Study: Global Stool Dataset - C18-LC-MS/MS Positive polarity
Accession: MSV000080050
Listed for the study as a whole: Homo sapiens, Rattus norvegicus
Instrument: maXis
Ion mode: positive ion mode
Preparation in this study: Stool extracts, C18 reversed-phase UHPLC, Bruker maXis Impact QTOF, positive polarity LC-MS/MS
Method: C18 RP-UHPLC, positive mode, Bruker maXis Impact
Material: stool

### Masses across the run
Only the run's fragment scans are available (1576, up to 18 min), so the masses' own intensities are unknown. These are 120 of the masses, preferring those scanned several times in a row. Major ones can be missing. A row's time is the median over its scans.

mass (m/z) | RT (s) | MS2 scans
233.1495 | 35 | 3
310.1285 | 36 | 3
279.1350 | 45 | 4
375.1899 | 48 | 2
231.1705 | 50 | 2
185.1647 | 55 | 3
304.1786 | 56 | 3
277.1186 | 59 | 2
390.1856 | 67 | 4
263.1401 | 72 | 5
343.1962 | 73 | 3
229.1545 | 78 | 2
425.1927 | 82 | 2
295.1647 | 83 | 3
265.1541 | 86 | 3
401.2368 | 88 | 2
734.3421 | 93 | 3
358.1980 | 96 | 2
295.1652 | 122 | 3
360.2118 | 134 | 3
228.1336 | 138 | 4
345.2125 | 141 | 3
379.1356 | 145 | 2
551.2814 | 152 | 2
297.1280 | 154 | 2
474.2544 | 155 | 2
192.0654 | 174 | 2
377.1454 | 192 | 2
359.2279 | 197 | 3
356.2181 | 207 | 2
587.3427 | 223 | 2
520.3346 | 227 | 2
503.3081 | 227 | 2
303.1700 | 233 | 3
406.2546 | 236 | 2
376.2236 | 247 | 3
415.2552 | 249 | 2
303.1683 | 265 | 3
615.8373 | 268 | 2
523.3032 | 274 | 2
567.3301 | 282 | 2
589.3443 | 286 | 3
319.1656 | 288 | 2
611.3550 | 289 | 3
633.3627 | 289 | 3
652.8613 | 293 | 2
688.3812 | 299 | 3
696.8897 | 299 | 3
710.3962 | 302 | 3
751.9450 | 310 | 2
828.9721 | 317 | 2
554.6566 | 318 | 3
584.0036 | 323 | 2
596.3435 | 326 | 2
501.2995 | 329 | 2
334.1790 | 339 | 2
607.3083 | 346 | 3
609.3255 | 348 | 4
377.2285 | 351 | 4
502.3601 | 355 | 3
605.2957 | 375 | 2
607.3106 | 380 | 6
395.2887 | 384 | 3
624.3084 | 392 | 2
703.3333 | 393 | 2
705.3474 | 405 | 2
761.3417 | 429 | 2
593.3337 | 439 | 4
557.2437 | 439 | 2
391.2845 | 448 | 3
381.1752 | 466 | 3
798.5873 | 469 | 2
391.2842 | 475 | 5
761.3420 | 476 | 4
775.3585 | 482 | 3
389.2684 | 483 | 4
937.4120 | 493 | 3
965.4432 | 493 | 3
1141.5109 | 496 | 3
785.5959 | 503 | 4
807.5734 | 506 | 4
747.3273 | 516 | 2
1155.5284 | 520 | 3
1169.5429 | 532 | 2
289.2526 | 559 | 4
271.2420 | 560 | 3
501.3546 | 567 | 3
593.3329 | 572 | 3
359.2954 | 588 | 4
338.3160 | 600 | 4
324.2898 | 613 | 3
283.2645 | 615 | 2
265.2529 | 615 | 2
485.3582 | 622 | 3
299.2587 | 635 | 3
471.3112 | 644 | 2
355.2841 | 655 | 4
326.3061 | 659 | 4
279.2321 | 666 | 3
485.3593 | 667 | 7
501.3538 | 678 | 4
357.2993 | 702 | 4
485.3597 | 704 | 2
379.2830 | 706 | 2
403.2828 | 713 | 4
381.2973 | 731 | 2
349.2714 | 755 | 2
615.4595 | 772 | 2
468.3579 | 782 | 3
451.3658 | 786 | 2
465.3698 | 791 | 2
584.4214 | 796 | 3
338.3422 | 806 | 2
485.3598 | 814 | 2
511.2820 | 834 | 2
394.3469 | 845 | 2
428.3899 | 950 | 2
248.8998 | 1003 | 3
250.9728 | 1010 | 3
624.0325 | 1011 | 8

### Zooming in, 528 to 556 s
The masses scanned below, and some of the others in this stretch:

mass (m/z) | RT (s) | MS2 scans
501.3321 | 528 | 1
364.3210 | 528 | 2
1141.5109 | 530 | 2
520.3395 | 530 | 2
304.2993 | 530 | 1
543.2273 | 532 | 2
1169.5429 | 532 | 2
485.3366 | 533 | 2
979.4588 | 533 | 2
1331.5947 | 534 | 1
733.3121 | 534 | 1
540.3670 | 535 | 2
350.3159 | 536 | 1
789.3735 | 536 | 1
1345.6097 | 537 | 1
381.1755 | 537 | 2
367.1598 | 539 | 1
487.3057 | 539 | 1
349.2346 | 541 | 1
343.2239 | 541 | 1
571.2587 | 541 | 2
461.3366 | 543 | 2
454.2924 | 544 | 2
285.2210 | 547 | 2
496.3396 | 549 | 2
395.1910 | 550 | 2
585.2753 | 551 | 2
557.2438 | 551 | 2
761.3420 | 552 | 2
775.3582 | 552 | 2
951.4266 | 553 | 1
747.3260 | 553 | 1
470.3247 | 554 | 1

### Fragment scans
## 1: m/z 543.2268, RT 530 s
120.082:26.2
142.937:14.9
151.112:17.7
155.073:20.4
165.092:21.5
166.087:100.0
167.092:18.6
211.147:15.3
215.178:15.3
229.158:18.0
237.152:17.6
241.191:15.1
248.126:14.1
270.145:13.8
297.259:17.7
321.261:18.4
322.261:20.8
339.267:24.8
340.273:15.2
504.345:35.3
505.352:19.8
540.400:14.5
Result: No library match. Formula: undetermined. By mass alone: 165.092 C10H13O2+, 151.112 C10H15O+.

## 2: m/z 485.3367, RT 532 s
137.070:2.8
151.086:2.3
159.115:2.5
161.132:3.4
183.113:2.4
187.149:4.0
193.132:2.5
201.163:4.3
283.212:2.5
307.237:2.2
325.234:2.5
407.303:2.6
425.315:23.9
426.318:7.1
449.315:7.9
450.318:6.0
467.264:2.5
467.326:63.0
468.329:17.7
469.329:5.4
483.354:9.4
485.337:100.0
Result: Likely formula C29H44N2O4 ([M+H]+, ion C29H45N2O4+). Confidence 0.89.
Chance of each structure for C29H44N2O4 [M+H]+: CC(CCC(=O)Nc1ncccc1O)C1CCC2C3CCC4CC(O)CCC4(C)C3CC(O)C12C (in silico), p=0.07; CC(CCC(=O)Nc1ncccc1O)C1CCC2C3C(O)CC4CC(O)CCC4(C)C3CCC12C (in silico), p=0.05; CC(CCC(=O)Nc1ncccc1O)C1CCC2C3CC(O)C4CC(O)CCC4(C)C3CCC12C (in silico), p=0.03; other, p=0.85

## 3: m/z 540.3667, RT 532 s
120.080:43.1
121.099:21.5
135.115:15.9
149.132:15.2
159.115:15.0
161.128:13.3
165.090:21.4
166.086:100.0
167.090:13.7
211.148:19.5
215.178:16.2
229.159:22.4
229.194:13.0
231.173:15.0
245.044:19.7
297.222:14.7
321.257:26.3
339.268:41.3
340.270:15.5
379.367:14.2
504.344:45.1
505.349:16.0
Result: Formula C33H49NO5, ion [M+H]+. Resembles Phe-DCA (CC(CCC(=O)NC(Cc1ccccc1)C(=O)O)C1CCC2C3CCC4CC(O)CCC4(C)C3CC(O)C12C) but not peak for peak; possibly an isomer. Could also be Phenylalanine conjugated chenodeoxycholic acid (CC(CCC(=O)NC(Cc1ccccc1)C(=O)O)C1CCC2C3C(O)CC4CC(O)CCC4(C)C3CCC12C).

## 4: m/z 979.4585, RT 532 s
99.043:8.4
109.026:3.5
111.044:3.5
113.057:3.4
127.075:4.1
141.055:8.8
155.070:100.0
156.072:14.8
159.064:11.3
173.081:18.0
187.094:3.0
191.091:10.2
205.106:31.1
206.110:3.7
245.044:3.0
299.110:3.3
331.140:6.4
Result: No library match. Formula: undetermined. By mass alone: 155.070 C8H11O3+, 141.055 C7H9O3+.

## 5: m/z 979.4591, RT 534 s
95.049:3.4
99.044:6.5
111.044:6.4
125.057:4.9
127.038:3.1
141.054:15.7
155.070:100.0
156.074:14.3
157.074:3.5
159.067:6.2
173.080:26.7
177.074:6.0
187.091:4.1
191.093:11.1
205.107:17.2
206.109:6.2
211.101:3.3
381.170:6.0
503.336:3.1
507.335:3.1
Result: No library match. Formula: undetermined. By mass alone: 155.070 C8H11O3+, 99.044 C5H7O2+.

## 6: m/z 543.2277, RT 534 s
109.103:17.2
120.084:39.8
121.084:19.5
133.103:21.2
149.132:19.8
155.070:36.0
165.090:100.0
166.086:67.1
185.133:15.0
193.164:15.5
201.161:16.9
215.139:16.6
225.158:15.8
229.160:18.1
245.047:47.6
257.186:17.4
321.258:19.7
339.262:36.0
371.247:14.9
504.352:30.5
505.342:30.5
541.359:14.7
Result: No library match. Formula: undetermined. By mass alone: 149.132 C11H17+.

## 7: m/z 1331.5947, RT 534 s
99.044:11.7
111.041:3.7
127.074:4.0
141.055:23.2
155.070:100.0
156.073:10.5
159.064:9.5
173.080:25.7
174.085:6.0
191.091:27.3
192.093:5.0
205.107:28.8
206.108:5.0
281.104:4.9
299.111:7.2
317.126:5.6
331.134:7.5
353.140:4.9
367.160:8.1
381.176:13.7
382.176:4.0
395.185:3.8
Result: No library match. Formula: undetermined. By mass alone: 141.055 C7H9O3+, 99.044 C5H7O2+.

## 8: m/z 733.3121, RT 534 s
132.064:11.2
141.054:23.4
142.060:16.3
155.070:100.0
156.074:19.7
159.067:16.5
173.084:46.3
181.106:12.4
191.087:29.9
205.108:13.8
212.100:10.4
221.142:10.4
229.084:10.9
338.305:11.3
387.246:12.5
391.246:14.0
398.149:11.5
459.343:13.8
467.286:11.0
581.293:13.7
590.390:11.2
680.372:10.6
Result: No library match. Candidate ion formulas, none certain: C27H45N10O14+, score 0.14. By mass alone: 142.060 C5H8N3O2+.

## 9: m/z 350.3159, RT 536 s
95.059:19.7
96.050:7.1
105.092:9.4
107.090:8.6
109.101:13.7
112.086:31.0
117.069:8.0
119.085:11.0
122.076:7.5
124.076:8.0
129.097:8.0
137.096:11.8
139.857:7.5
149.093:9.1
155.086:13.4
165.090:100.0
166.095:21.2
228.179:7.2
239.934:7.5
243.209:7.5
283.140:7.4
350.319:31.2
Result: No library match. Formula: undetermined. By mass alone: 137.096 C9H13O+, 119.085 C9H11+, 117.069 C9H9+, 112.086 C5H10N3+, 109.101 C8H13+.

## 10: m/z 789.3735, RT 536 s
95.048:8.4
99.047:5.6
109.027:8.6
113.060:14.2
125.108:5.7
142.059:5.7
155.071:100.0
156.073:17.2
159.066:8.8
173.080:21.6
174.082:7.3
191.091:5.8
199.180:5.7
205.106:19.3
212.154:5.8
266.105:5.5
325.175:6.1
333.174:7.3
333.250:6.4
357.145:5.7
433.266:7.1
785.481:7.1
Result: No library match. Formula: undetermined. By mass alone: 155.071 C8H11O3+, 113.060 C6H9O2+.

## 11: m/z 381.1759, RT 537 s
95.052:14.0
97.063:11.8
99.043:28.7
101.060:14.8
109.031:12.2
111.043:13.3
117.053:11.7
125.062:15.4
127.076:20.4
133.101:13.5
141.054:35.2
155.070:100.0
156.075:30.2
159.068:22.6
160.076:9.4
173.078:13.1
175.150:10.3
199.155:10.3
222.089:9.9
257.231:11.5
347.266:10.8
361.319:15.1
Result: Tentative composition C16H29O10+. Confidence 0.74.

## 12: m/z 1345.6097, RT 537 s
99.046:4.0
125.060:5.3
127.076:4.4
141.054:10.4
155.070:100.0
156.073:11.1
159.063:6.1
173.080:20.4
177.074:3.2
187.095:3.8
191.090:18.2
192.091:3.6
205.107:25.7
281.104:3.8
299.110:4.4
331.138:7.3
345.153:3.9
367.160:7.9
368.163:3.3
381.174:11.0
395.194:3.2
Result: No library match. Formula: undetermined. By mass alone: 155.070 C8H11O3+, 125.060 C7H9O2+.

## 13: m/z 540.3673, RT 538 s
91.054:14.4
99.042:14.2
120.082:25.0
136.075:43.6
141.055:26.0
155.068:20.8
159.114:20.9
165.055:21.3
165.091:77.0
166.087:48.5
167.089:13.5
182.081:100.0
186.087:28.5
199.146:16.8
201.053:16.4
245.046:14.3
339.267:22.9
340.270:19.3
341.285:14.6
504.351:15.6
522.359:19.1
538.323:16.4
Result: Likely formula C33H49NO5 ([M+H]+, ion C33H50NO5+). Confidence 0.80.
Chance of each structure for C33H49NO5 [M+H]+: tyrosinolithocholic acid, CC(CCC(=O)NC(Cc1ccc(O)cc1)C(=O)O)C1CCC2C3CCC4CC(O)CCC4(C)C3CCC12C, p=0.37; Phenylalanine conjugated chenodeoxycholic acid, CC(CCC(=O)NC(Cc1ccccc1)C(=O)O)C1CCC2C3C(O)CC4CC(O)CCC4(C)C3CCC12C, p=0.07; CC(CCC(=O)NC(Cc1cccc(O)c1)C(=O)O)C1CCC2C3CCC4CC(O)CCC4(C)C3CCC12C (in silico), p=0.06; other, p=0.50

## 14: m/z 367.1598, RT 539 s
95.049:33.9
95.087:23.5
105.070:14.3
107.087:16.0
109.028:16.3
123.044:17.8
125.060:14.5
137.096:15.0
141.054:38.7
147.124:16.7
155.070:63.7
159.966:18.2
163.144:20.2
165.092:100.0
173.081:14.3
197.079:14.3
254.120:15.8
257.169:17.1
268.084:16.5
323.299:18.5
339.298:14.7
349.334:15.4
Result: Tentative composition C15H27O10+.

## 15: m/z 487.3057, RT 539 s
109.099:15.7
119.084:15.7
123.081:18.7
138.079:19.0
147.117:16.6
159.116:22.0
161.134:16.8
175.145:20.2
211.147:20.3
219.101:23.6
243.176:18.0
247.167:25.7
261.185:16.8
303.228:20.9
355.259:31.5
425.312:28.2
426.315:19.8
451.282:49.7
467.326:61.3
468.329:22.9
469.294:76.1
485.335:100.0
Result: Ion formula C29H43O6+; adduct and structure open.

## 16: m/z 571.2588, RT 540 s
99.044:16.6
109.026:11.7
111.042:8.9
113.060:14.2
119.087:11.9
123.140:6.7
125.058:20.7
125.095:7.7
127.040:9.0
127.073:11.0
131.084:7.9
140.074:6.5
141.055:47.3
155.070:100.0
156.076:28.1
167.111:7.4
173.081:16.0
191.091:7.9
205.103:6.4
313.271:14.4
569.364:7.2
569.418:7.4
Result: Tentative composition C24H43O15+. A better scan would help confirm this. Confidence 0.79.
Chance of each structure for C24H42O15 [M+H]+: OCC1OC2COCC3C(CO)OC(COCC4C(CO)OC(COCC1C(O)C2O)C(O)C4O)C(O)C3O, p=0.16; other, p=0.84

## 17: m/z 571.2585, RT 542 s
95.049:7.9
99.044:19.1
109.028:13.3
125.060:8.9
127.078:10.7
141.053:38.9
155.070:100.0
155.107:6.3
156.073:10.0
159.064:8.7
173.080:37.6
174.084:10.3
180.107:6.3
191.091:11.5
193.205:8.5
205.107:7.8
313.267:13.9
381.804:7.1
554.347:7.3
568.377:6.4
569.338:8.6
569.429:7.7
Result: Tentative composition C24H43O15+. Confidence 0.80.
Chance of each structure for C24H42O15 [M+H]+: OCC1OC2COCC3C(CO)OC(COCC4C(CO)OC(COCC1C(O)C2O)C(O)C4O)C(O)C3O, p=0.22; other, p=0.78

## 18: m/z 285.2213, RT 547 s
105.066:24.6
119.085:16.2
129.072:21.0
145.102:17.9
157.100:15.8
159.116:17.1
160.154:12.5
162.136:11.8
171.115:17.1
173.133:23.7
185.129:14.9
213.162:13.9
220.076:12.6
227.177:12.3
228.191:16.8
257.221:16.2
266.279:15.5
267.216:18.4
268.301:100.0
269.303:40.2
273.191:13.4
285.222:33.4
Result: Tentative composition C20H29O+. Much of the strong signal is not assigned to this ion.

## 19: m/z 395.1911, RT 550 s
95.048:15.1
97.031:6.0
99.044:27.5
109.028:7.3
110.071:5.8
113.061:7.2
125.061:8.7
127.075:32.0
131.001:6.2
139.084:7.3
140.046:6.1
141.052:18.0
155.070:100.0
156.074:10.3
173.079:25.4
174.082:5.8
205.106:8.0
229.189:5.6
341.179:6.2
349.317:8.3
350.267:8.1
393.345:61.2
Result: Likely formula C17H30O10 ([M+H]+, ion C17H31O10+). Confidence 0.75.

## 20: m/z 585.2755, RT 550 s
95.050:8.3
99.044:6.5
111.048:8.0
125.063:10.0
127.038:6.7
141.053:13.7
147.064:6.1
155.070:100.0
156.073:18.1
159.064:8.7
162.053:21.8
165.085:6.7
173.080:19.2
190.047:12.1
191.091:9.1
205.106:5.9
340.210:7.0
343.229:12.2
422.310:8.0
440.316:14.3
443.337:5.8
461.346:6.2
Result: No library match. Formula: undetermined. By mass alone: 155.070 C8H11O3+, 99.044 C5H7O2+.

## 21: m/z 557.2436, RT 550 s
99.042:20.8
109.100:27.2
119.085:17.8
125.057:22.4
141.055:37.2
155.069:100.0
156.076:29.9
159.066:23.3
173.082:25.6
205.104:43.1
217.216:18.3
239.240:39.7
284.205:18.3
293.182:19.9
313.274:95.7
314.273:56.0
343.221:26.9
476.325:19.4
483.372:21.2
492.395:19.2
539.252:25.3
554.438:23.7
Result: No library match. Formula: undetermined. By mass alone: 156.076 C6H10N3O2+, 141.055 C7H9O3+, 119.085 C9H11+, 109.100 C8H13+.

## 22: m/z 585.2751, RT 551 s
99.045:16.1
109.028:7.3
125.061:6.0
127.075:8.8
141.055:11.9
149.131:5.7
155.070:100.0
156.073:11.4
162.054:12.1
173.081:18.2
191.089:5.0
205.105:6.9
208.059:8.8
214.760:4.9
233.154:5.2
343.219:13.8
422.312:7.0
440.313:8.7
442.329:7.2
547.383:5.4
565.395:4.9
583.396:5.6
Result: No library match. Formula: undetermined. By mass alone: 141.055 C7H9O3+, 127.075 C7H11O2+, 99.045 C5H7O2+.

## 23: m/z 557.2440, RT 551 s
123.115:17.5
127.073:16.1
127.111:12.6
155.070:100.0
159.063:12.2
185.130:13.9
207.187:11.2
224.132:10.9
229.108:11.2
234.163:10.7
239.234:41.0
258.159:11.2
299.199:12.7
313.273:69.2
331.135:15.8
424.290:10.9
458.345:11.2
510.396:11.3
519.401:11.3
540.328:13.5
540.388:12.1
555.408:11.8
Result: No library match. Formula: undetermined. By mass alone: 155.070 C8H11O3+.

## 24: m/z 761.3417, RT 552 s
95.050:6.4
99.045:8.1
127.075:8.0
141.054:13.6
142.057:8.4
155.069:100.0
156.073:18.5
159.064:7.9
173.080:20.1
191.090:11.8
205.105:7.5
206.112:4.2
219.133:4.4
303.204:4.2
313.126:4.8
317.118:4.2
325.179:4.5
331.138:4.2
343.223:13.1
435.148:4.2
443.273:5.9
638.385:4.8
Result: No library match. Formula: undetermined. By mass alone: 99.045 C5H7O2+, 95.050 C6H7O+.

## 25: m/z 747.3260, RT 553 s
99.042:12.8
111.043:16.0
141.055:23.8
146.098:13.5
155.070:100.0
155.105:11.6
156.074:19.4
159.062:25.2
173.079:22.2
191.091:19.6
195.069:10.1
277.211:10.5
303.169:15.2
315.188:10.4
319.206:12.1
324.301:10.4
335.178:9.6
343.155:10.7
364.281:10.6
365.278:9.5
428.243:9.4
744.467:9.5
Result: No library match. Formula: undetermined. By mass alone: 141.055 C7H9O3+.

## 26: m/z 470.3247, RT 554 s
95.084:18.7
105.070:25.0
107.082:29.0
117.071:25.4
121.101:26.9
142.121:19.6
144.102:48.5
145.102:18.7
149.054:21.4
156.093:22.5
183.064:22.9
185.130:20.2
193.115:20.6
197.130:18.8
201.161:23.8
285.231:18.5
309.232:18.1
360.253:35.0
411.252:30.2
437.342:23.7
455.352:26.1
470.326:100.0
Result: Tentative composition C29H44NO4+. A better scan would help confirm this.

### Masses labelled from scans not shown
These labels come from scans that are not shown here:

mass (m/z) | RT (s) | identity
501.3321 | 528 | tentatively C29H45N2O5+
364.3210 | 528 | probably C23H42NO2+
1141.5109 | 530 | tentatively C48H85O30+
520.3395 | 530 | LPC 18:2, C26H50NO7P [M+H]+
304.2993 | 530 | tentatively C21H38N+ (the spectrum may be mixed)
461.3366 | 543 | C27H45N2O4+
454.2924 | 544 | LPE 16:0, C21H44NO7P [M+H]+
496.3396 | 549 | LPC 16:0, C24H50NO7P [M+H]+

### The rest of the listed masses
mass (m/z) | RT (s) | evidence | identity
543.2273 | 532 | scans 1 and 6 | no label
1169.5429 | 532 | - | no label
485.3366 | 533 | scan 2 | probably C29H44N2O4 [M+H]+
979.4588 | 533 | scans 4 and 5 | no label
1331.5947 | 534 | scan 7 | no label
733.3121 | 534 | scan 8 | no label
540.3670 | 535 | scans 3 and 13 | tentatively Phe-DCA or an isomer, C33H49NO5 [M+H]+
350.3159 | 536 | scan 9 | no label
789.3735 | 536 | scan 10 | no label
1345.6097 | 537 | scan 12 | no label
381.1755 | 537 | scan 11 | tentatively C16H29O10+
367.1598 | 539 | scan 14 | tentatively C15H27O10+
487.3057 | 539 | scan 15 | probably C29H43O6+
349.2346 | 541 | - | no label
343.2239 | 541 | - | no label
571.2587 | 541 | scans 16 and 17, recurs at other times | tentatively C24H43O15+ (perhaps background, or a peak's tail)
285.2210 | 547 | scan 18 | tentatively C20H29O+ (the spectrum may be mixed)
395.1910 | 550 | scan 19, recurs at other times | probably C17H30O10 [M+H]+ (perhaps background, or a peak's tail)
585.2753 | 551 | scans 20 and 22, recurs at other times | no label (perhaps background, or a peak's tail)
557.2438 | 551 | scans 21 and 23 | no label
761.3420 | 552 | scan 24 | no label
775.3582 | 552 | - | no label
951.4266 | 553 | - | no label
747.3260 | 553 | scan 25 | no label
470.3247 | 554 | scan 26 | tentatively C29H44NO4+